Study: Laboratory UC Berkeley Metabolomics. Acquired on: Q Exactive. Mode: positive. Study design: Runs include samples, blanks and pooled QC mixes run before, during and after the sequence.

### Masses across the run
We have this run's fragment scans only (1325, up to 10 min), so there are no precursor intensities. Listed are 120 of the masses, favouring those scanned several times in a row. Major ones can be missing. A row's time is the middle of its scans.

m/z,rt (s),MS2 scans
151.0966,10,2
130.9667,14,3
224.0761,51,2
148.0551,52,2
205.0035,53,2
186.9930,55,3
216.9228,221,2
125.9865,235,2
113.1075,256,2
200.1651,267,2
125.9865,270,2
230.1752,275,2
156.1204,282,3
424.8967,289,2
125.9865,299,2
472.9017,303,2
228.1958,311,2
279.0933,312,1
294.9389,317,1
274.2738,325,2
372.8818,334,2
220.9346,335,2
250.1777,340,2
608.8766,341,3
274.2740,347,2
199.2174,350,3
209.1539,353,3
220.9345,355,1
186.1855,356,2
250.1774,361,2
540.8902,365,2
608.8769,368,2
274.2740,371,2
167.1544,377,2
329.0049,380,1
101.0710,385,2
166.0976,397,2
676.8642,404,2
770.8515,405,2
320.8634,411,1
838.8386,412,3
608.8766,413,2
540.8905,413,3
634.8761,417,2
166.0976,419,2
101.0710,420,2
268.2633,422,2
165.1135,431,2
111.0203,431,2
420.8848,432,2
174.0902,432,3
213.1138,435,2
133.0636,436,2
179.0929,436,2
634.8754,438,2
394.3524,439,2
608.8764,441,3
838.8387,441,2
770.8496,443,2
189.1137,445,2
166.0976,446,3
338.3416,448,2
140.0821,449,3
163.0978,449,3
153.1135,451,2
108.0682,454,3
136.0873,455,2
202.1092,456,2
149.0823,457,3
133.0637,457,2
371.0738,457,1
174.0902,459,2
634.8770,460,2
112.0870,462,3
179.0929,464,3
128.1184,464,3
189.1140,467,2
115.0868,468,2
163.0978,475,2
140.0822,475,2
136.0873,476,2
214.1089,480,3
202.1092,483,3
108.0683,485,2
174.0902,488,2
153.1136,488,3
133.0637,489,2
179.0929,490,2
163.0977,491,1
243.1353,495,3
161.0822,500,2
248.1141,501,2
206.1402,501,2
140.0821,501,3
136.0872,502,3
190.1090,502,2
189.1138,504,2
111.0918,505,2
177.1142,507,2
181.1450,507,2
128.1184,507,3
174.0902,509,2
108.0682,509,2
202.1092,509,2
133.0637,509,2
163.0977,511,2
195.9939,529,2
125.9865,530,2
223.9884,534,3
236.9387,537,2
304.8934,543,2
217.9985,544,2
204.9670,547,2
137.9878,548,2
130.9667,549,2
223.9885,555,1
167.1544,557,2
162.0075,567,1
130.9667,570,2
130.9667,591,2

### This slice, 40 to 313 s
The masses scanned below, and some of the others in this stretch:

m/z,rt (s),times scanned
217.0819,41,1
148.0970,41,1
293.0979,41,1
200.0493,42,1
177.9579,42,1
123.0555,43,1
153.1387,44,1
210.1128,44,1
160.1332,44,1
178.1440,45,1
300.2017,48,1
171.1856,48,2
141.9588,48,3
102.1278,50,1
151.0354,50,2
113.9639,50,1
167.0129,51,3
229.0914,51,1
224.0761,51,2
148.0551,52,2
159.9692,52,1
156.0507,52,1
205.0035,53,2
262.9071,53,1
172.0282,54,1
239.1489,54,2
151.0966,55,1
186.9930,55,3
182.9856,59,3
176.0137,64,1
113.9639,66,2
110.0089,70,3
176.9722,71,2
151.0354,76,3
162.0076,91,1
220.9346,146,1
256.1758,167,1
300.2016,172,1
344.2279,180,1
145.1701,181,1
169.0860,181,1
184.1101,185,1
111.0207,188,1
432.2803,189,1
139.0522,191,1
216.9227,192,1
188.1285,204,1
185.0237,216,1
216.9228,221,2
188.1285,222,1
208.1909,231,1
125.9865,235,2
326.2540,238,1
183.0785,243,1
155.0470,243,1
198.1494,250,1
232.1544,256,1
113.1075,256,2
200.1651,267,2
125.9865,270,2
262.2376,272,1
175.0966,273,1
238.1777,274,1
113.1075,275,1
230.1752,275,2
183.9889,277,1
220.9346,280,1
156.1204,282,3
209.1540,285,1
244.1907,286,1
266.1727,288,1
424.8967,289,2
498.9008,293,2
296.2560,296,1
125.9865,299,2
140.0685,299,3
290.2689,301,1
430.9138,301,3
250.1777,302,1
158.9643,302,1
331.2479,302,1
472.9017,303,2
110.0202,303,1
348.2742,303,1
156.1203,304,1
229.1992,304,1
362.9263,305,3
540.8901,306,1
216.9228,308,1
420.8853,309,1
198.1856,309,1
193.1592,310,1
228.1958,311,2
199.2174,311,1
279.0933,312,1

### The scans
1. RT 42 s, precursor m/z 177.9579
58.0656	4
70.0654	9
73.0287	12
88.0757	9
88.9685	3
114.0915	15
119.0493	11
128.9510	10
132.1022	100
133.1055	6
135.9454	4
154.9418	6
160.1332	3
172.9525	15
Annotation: No formula scored well. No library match.

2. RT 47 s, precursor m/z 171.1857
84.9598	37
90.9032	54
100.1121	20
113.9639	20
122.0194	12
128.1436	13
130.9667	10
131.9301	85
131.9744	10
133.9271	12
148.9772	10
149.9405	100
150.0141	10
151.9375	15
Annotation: Tentative composition C10H23N2+. A better scan would help confirm this. Much of the strong signal is not assigned to this ion.

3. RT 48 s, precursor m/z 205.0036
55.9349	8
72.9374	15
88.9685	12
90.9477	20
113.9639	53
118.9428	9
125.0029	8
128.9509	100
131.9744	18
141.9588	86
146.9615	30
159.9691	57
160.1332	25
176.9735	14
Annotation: Reads as inorganic or metal-containing ion.

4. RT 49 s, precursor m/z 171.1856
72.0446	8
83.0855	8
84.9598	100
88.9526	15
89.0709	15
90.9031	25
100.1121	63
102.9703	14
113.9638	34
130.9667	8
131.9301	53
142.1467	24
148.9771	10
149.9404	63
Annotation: Tentative composition C10H23N2+. A better scan would help confirm this. Much of the strong signal is not assigned to this ion.

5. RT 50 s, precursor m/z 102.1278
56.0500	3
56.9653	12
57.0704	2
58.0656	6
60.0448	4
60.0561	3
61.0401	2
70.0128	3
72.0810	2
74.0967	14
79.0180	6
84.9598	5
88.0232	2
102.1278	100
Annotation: [M+H]+ of C6H15N; best candidate, uncertain: Triethylamine, CCN(CC)CC.

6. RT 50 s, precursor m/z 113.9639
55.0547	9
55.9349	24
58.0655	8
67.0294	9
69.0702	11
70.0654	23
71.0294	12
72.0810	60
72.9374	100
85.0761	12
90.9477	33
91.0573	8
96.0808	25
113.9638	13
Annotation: Reads as iron adduct ion (FeC2H4NO+). A better scan would help confirm this.

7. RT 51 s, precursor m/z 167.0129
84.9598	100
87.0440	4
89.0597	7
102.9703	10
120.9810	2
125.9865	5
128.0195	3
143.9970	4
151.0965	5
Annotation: Reads as inorganic or metal-containing ion.

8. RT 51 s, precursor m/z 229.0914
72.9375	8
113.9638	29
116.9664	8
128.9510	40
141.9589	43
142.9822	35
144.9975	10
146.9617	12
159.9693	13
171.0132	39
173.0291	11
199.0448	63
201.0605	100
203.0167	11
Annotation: Losses from the precursor: C2H4 to 201.0605, C4H8 to 173.0291. No formula scored well. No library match.

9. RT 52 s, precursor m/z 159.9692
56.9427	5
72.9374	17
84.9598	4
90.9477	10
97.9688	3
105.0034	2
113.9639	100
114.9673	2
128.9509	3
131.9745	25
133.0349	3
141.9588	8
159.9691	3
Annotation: Reads as inorganic or metal-containing ion.

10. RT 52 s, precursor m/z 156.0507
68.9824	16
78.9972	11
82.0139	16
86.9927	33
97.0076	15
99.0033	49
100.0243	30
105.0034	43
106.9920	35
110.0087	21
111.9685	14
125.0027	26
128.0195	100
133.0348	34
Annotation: Losses from the precursor: C2H4 to 128.0195, C2H6O to 110.0087. No formula scored well. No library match.

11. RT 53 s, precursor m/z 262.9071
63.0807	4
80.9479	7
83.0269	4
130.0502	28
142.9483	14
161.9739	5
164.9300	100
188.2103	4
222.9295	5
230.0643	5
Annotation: Reads as inorganic or metal-containing ion.

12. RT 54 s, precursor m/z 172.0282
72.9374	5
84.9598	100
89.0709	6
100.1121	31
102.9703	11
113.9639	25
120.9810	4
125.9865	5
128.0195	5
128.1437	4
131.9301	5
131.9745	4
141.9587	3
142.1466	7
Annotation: No formula scored well. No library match.

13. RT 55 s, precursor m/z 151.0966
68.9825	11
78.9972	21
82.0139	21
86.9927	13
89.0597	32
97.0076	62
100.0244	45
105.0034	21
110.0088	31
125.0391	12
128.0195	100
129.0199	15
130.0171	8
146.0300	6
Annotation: C6H15O4+; most likely C6H14O4 as [M+H]+. No structure assigned. Much of the strong signal is not assigned to this ion.

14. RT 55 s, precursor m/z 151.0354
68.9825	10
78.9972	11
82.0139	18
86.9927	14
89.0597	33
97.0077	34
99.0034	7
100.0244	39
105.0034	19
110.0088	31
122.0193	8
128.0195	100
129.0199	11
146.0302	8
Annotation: Reads as magnesium adduct ion (MgC5H7N2O2+).

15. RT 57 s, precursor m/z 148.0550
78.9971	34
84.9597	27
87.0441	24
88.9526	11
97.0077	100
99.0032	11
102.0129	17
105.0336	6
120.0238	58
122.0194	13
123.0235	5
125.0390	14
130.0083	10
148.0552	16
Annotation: Losses from the precursor: C2H4 to 120.0238, C2H6O to 102.0129. By mass alone: 87.0441 C4H7O2+. No formula scored well. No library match.

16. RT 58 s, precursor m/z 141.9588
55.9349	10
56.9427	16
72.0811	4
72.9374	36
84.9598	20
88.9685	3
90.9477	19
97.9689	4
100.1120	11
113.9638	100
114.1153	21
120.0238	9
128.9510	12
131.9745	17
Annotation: Reads as inorganic or metal-containing ion.

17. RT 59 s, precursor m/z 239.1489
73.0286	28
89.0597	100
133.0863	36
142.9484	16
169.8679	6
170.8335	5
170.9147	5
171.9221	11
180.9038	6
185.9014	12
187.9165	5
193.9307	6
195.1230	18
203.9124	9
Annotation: [M+H]+ of C10H22O6, probably pentaethylene glycol, OCCOCCOCCOCCOCCO. Class: Organooxygen compounds.
Fragment ions:
  73.0286: C3H5O2+
  89.0597: C4H9O2+ from *CCOCCO
  133.0863: C6H13O3+ from *CCOCCOCCO
  195.1230: C8H19O5+ loss of C2H4O
Possible structures for C10H22O6 [M+H]+ (probability):
  pentaethylene glycol, OCCOCCOCCOCCOCCO (77%)
  none of these (23%)

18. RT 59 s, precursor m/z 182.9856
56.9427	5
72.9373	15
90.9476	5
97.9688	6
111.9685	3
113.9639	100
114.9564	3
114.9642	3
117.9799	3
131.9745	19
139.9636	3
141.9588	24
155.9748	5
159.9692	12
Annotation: Reads as inorganic or metal-containing ion.

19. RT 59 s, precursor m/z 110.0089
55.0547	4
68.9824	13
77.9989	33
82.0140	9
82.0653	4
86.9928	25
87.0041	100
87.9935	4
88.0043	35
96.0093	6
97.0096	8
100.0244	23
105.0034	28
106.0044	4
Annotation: Reads as magnesium adduct ion (MgC3H4NO2+).

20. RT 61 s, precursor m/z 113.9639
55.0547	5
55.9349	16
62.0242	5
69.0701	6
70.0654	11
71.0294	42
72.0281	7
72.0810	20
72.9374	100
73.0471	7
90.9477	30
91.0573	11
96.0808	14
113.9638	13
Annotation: Reads as iron adduct ion (FeC2H4NO+).

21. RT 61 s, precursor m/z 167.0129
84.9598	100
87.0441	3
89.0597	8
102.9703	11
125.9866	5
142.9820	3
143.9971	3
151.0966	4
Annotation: Reads as inorganic or metal-containing ion.

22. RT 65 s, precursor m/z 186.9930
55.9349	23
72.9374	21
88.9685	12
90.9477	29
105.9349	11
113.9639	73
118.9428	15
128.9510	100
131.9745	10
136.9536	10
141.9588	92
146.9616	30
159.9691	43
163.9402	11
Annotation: Reads as inorganic or metal-containing ion.

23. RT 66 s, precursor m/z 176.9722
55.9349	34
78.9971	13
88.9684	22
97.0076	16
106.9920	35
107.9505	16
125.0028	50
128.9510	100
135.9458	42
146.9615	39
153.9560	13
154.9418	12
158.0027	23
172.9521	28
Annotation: Reads as inorganic or metal-containing ion.

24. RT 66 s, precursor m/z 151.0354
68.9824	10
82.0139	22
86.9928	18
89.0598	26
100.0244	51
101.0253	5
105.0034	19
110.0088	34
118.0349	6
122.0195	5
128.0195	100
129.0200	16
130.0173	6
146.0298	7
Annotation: Reads as magnesium adduct ion (MgC5H7N2O2+).

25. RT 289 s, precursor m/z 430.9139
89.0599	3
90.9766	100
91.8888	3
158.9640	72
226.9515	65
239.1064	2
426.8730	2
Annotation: Reads as salt cluster ion.

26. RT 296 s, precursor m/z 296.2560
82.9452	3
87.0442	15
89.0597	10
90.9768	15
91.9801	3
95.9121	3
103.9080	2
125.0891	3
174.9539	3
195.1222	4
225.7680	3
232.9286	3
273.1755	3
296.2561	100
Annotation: Tentative composition C16H35NNaO2+. Another ion of the same compound would help confirm this.

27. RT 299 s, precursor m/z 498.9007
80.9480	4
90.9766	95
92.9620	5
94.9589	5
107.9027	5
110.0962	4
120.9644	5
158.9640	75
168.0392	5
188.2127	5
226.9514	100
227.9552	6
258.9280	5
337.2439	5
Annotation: Reads as salt cluster ion.

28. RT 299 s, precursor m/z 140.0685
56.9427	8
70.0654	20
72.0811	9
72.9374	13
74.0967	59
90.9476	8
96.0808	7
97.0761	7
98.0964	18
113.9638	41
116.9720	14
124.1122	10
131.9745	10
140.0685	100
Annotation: Tentative composition C5H11NNaO2+. The call may need more than this one scan.

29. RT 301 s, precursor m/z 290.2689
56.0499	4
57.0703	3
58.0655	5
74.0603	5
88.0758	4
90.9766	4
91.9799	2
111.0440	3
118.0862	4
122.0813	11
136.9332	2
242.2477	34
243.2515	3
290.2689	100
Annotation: C16H36NO3+; most likely C16H35NO3 as [M+H]+. No structure assigned. Class: Organonitrogen compounds.
Fragment ions:
  56.0499: C3H6N+
  57.0703: C4H9+
  58.0655: C3H8N+
  74.0603: C3H8NO+
  88.0758: C4H10NO+
  118.0862: C5H12NO2+
  122.0813: C4H12NO3+
  242.2477: C15H32NO+ loss of CH4O2
  290.2689: C16H36NO3+ precursor
Possible structures for C16H35NO3 [M+H]+ (probability):
  N,N-bis(2-hydroxyethyl)dodecan-1-amine oxide, CCCCCCCCCCCC[N+]([O-])(CCO)CCO (49%)
  none of these (51%)

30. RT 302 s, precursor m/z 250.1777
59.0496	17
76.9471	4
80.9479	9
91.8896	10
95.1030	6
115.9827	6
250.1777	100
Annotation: The ion is C13H25NNaO2+. Another ion of the same compound would help confirm this.

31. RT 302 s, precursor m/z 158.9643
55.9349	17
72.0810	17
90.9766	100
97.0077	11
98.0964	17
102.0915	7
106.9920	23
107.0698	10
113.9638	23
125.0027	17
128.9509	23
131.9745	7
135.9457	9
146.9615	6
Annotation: Reads as salt cluster ion. A better scan would help confirm this.

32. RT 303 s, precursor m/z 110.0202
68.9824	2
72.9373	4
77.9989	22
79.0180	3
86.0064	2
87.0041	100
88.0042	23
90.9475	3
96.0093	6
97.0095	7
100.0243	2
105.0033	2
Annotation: Reads as inorganic or metal-containing ion.

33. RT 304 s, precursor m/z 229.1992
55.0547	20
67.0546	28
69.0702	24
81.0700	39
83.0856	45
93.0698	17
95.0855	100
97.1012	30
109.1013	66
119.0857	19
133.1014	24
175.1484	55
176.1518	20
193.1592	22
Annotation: The ion is C13H26NO2+. What was isolated is the M+1 isotope of that ion.

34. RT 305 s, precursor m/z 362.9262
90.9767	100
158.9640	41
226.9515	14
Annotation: Reads as salt cluster ion.

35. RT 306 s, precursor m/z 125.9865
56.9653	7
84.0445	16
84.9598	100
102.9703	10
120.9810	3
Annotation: Reads as calcium adduct ion (CaC3H4NO2+).

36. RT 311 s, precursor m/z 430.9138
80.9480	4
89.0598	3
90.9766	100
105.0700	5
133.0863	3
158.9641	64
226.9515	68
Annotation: Reads as salt cluster ion.

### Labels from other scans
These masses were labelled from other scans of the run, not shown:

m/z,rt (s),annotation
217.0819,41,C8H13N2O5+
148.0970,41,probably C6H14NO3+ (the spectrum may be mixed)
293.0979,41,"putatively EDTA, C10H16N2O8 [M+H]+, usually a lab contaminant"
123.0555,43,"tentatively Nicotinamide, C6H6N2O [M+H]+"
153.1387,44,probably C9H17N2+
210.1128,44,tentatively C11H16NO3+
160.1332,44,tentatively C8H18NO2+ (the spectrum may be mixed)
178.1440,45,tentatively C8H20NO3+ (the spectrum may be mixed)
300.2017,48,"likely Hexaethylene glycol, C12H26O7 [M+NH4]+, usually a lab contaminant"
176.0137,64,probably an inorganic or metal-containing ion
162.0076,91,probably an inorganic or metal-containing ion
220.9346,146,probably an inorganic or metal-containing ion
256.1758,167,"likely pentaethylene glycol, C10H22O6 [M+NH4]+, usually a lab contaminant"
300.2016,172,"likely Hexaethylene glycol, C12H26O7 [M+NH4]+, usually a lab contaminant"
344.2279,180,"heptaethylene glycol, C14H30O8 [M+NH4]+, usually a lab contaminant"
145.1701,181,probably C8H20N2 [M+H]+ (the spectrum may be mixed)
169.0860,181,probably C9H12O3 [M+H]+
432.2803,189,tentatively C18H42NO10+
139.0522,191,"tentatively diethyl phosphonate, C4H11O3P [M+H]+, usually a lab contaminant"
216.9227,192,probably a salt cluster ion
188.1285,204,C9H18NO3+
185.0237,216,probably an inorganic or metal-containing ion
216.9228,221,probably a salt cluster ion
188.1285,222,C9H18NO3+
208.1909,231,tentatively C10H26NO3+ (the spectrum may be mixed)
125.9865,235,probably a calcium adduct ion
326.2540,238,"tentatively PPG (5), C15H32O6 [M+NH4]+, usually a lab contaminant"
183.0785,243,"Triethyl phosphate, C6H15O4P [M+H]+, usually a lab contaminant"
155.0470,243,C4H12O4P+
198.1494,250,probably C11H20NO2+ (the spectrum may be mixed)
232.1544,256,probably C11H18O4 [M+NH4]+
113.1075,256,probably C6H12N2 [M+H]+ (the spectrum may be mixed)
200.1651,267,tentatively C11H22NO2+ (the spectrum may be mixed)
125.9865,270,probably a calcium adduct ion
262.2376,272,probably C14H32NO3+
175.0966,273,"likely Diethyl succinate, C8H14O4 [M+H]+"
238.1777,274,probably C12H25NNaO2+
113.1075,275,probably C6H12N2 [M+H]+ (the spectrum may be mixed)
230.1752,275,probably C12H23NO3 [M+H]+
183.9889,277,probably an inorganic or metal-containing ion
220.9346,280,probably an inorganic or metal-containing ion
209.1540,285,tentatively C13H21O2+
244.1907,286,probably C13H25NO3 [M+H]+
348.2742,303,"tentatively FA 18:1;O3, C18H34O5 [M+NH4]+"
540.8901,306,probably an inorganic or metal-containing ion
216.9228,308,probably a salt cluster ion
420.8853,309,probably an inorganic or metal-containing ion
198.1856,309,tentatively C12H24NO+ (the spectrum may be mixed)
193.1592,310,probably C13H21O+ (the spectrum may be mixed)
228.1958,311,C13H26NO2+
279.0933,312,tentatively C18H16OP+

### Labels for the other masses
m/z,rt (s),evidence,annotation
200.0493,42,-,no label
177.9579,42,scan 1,no label
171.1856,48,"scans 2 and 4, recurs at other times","tentatively C10H23N2+ (the spectrum may be mixed) (perhaps background, or a peak's tail)"
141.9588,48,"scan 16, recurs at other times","probably an inorganic or metal-containing ion (perhaps background, or a peak's tail)"
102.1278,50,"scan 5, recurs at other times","tentatively Triethylamine, C6H15N [M+H]+, usually a lab contaminant (perhaps background, or a peak's tail)"
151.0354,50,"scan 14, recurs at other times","probably a magnesium adduct ion (perhaps background, or a peak's tail)"
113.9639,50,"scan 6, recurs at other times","probably an iron adduct ion (perhaps background, or a peak's tail)"
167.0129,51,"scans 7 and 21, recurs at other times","probably an inorganic or metal-containing ion (perhaps background, or a peak's tail)"
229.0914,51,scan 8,no label
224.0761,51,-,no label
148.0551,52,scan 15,no label
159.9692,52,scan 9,probably an inorganic or metal-containing ion
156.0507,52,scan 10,no label
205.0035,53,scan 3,probably an inorganic or metal-containing ion
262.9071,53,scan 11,probably an inorganic or metal-containing ion
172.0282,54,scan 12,no label
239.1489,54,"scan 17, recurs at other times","likely pentaethylene glycol, C10H22O6 [M+H]+, usually a lab contaminant (perhaps background, or a peak's tail)"
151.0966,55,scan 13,probably C6H14O4 [M+H]+ (the spectrum may be mixed)
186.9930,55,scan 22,probably an inorganic or metal-containing ion
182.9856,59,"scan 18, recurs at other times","probably an inorganic or metal-containing ion (perhaps background, or a peak's tail)"
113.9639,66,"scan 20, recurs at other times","probably an iron adduct ion (perhaps background, or a peak's tail)"
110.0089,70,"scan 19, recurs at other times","probably a magnesium adduct ion (perhaps background, or a peak's tail)"
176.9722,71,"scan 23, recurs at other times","probably an inorganic or metal-containing ion (perhaps background, or a peak's tail)"
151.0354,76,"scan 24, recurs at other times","probably a magnesium adduct ion (perhaps background, or a peak's tail)"
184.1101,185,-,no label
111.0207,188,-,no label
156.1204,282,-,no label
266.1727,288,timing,probably [M+Na]+ of the molecule that gives 244.1907 (C13H25NO3)
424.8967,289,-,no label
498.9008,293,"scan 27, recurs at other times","probably a salt cluster ion (perhaps background, or a peak's tail)"
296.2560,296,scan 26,tentatively C16H35NNaO2+
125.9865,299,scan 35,probably a calcium adduct ion
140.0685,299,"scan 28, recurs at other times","tentatively C5H11NNaO2+ (perhaps background, or a peak's tail)"
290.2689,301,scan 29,probably C16H35NO3 [M+H]+
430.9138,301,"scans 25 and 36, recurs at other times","probably a salt cluster ion (perhaps background, or a peak's tail)"
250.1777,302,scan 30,probably C13H25NNaO2+
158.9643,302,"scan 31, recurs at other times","probably a salt cluster ion (perhaps background, or a peak's tail)"
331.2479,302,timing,probably [M+H]+ of the molecule that gives 348.2742 (tentatively FA 18:1;O3)
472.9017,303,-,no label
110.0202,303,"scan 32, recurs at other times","probably an inorganic or metal-containing ion (perhaps background, or a peak's tail)"
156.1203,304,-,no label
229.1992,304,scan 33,perhaps an isotope peak of C13H26NO2+
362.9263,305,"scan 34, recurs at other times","probably a salt cluster ion (perhaps background, or a peak's tail)"
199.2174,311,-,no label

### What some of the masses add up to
- At 286 s, 2 masses probably come from one molecule, C13H25NO3: 244.1907 [M+H]+ and 266.1727 [M+Na]+.
- At 303 s, 2 masses probably come from one molecule, tentatively FA 18:1;O3 (C18H34O5): 348.2742 [M+NH4]+ and 331.2479 [M+H]+.